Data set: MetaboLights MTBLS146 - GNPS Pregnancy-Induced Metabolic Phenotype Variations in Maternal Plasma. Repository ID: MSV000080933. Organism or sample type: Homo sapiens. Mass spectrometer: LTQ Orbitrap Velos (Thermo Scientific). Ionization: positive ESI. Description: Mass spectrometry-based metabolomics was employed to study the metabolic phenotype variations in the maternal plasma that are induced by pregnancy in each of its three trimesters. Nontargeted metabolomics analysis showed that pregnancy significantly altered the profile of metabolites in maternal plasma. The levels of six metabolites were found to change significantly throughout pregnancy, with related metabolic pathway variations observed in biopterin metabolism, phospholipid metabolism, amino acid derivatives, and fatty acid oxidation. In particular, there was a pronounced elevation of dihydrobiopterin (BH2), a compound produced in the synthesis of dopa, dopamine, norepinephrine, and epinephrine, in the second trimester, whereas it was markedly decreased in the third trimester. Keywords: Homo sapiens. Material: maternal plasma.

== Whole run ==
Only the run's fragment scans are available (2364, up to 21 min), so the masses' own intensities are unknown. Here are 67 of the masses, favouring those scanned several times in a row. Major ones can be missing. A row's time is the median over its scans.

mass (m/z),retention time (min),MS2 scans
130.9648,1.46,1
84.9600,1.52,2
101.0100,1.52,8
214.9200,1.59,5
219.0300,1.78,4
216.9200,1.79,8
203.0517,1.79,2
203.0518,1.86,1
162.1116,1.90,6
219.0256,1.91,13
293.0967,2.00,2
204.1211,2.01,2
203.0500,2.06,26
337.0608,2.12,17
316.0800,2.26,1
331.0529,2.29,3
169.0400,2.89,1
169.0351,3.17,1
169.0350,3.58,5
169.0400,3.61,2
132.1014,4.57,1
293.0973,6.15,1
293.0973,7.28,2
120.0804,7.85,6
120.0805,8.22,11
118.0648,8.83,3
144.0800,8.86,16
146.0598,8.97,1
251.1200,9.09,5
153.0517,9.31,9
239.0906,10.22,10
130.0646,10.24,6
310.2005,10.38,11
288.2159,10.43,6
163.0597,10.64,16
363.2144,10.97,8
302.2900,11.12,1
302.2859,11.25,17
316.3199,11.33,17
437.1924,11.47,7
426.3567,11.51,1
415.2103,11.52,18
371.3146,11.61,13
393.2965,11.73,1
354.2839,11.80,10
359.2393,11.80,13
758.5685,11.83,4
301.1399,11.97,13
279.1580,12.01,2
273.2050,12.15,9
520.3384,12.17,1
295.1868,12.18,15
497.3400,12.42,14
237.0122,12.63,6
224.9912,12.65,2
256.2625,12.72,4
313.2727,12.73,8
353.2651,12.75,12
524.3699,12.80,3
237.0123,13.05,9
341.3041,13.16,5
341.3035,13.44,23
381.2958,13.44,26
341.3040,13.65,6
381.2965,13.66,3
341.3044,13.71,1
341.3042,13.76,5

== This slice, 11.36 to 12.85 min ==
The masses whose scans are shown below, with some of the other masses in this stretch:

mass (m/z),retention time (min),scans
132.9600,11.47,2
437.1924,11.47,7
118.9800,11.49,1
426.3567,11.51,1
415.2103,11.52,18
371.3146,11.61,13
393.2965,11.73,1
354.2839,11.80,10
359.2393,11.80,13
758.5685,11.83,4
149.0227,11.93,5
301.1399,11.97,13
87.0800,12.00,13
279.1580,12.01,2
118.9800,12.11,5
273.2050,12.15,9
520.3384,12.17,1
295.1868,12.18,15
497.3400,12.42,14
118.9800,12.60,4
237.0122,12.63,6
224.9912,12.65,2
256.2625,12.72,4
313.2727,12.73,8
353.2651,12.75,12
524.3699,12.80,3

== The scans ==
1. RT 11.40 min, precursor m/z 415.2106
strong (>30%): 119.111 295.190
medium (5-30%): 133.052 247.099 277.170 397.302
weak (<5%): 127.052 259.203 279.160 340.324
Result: Ion formula probably C22H32NaO6+. A better scan would help confirm this. Much of the strong signal is not assigned to this ion.

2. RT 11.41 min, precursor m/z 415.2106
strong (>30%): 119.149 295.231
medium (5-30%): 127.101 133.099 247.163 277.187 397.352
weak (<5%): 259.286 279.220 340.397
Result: Ion formula probably C24H31O6+. A better scan would help confirm this. Much of the strong signal is not assigned to this ion.

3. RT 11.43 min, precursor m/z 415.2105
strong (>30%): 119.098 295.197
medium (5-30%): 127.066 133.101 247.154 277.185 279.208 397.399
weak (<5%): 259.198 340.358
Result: Ion formula probably C24H31O6+. A better scan would help confirm this. Much of the strong signal is not assigned to this ion.

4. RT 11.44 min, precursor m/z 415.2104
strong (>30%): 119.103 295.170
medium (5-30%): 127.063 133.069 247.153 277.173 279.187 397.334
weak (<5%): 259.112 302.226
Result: Ion formula probably C24H31O6+. A better scan would help confirm this. Much of the strong signal is not assigned to this ion.

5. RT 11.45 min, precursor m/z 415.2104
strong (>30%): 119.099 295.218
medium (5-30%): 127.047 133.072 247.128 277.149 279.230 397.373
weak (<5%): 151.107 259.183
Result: Ion formula probably C24H31O6+. A better scan would help confirm this. Much of the strong signal is not assigned to this ion.

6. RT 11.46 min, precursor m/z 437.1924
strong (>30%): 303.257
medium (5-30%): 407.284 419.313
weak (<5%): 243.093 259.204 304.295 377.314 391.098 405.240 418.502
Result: Ion formula probably C24H30NaO6+. This ion alone may not settle the call. Much of the strong signal is not assigned to this ion.

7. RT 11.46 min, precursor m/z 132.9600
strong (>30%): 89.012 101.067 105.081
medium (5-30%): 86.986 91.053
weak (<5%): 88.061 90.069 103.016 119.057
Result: Likely inorganic or metal-containing ion. A better scan would help confirm this. Confidence 0.78.

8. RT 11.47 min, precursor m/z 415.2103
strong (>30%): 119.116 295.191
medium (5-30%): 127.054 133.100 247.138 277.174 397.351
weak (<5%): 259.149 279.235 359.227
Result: Ion formula probably C24H31O6+. A better scan would help confirm this. Much of the strong signal is not assigned to this ion.

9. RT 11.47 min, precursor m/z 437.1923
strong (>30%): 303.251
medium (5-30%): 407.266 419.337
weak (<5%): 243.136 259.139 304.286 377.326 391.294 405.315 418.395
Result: Ion formula probably C24H30NaO6+. This ion alone may not settle the call. Much of the strong signal is not assigned to this ion.

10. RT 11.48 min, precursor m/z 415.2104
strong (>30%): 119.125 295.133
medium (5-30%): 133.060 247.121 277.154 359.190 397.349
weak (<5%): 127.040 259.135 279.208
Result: Ion formula probably C24H31O6+. A better scan would help confirm this. Much of the strong signal is not assigned to this ion.

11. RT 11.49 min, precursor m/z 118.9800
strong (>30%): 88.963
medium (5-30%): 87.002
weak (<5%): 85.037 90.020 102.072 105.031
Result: Likely inorganic or metal-containing ion. A better scan would help confirm this. Confidence 0.78.

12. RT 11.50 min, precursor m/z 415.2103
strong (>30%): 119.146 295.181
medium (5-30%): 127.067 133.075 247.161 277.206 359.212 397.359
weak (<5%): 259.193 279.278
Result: Ion formula probably C24H31O6+. A better scan would help confirm this. Much of the strong signal is not assigned to this ion.

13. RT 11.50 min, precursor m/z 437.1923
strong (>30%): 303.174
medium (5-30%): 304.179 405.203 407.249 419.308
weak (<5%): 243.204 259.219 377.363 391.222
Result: Ion formula probably C24H30NaO6+. This ion alone may not settle the call. Confidence 0.75.

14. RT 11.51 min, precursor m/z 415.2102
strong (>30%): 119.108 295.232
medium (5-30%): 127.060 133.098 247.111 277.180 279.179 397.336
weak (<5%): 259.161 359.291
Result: Ion formula probably C24H31O6+. A better scan would help confirm this. Confidence 0.77.
Fragment ions:
- m/z 119.108 C6H15O2+
- m/z 277.180 C17H25O3+

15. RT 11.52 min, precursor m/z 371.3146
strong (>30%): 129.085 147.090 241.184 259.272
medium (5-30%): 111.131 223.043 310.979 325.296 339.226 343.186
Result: Ion formula probably C22H43O4+. A better scan would help confirm this. Much of the strong signal is not assigned to this ion.

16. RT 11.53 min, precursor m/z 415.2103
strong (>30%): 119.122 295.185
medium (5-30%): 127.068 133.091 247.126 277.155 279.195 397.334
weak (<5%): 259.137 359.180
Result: Ion formula probably C24H31O6+. A better scan would help confirm this. Much of the strong signal is not assigned to this ion.

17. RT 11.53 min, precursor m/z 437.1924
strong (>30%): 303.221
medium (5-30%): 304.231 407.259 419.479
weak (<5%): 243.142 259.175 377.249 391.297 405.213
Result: Ion formula probably C24H30NaO6+. This ion alone may not settle the call. Much of the strong signal is not assigned to this ion.

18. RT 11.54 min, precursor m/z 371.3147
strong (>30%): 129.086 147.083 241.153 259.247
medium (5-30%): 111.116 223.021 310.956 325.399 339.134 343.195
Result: Ion formula probably C22H43O4+. A better scan would help confirm this. Much of the strong signal is not assigned to this ion.

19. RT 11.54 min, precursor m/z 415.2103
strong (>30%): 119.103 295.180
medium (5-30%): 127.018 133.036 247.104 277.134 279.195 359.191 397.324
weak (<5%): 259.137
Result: Ion formula probably C24H31O6+. A better scan would help confirm this. Much of the strong signal is not assigned to this ion.

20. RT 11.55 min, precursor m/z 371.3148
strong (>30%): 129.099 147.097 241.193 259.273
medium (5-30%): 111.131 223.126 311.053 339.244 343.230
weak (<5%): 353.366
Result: Ion formula probably C22H43O4+. A better scan would help confirm this. Much of the strong signal is not assigned to this ion.

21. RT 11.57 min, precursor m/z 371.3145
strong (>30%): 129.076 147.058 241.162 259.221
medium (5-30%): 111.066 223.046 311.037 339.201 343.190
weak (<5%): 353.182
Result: Ion formula probably C22H43O4+. A better scan would help confirm this. Much of the strong signal is not assigned to this ion.

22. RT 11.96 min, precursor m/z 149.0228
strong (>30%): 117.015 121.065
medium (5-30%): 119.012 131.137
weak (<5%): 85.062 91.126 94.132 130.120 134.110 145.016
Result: Ion formula probably C8H5O3+. May be an in-source fragment. Much of the strong signal is not assigned to this ion.

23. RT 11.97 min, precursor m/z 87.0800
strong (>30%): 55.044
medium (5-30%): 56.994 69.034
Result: Composition C5H11O+; not identified further. A better scan would help confirm this. Much of the strong signal is not assigned to this ion.

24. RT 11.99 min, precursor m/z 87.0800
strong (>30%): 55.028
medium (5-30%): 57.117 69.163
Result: Composition C5H11O+; not identified further. A better scan would help confirm this. Much of the strong signal is not assigned to this ion.

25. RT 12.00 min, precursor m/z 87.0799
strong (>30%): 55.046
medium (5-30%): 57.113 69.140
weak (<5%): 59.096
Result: Ion formula probably C5H11O+. A better scan would help confirm this. Much of the strong signal is not assigned to this ion.

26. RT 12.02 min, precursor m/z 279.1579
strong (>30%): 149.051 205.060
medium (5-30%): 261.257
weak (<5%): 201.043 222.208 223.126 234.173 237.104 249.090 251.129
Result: Ion formula probably C16H23O4+. A better scan would help confirm this. Much of the strong signal is not assigned to this ion.

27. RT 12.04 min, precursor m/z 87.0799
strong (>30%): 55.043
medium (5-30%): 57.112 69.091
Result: Composition C5H11O+; not identified further. A better scan would help confirm this. Much of the strong signal is not assigned to this ion.

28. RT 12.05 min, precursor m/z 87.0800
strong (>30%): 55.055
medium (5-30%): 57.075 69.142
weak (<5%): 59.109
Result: Composition C5H11O+; not identified further. A better scan would help confirm this. Confidence 0.97.
Fragment ions:
- m/z 55.055 C4H7+ (loss of CH4O)
Possible structures for C5H10O [M+H]+ (probability):
- 0.22 Isovaleraldehyde, CC(C)CC=O
- 0.07 2-methylbutanal, CCC(C)C=O
- 0.05 2-Pentanone, CCCC(C)=O
- 0.03 3-Pentanone, CCC(=O)CC
- 0.63 none of these

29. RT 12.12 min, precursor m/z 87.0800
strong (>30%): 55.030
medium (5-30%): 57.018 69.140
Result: Ion formula probably C5H11O+. A better scan would help confirm this. Much of the strong signal is not assigned to this ion.

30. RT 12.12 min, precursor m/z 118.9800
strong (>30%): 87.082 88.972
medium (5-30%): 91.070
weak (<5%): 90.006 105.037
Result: Likely inorganic or metal-containing ion. A better scan would help confirm this. Confidence 0.78.

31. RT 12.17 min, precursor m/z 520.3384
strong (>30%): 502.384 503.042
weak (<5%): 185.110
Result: Ion formula probably C26H51NO7P+. A better scan would help confirm this. Much of the strong signal is not assigned to this ion.

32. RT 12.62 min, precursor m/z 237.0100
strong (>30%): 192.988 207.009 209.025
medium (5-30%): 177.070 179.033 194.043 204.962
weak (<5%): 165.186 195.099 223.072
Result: Likely inorganic or metal-containing ion. A better scan would help confirm this. Confidence 0.78.

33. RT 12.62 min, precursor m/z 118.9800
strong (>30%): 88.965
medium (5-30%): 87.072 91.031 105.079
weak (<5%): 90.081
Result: Likely inorganic or metal-containing ion. A better scan would help confirm this. Confidence 0.78.

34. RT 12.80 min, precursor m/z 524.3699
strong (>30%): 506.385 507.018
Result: Ion formula probably C26H55NO7P+. A better scan would help confirm this. Much of the strong signal is not assigned to this ion.

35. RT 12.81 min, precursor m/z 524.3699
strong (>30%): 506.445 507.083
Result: Ion formula probably C26H55NO7P+. A better scan would help confirm this. Much of the strong signal is not assigned to this ion.

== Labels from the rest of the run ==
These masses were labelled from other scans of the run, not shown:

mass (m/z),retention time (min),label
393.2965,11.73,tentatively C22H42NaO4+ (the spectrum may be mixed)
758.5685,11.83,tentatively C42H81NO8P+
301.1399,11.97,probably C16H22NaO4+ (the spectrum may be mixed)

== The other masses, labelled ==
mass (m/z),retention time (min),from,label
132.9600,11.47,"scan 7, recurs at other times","probably an inorganic or metal-containing ion (perhaps background, or a peak's tail)"
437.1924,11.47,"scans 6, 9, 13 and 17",tentatively C24H30NaO6+ (the spectrum may be mixed)
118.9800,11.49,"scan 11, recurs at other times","probably an inorganic or metal-containing ion (perhaps background, or a peak's tail)"
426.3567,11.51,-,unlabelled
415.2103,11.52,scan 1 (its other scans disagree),tentatively C22H32NaO6+ (the spectrum may be mixed)
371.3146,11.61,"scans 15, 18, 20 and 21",tentatively C22H43O4+ (the spectrum may be mixed)
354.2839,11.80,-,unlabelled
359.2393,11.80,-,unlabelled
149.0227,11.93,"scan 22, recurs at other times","tentatively C8H5O3+ (the spectrum may be mixed) (perhaps background, or a peak's tail)"
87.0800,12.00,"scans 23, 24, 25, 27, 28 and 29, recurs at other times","probably C5H11O+ (the spectrum may be mixed) (perhaps background, or a peak's tail)"
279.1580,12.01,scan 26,tentatively C16H23O4+ (the spectrum may be mixed)
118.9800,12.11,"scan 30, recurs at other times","probably an inorganic or metal-containing ion (perhaps background, or a peak's tail)"
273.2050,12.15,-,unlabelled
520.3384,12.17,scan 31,tentatively C26H51NO7P+ (the spectrum may be mixed)
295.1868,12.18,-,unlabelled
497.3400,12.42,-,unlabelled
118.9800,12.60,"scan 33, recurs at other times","probably an inorganic or metal-containing ion (perhaps background, or a peak's tail)"
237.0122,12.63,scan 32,probably an inorganic or metal-containing ion
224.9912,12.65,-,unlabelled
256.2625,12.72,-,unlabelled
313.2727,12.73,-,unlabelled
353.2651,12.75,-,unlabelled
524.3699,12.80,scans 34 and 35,tentatively C26H55NO7P+ (the spectrum may be mixed)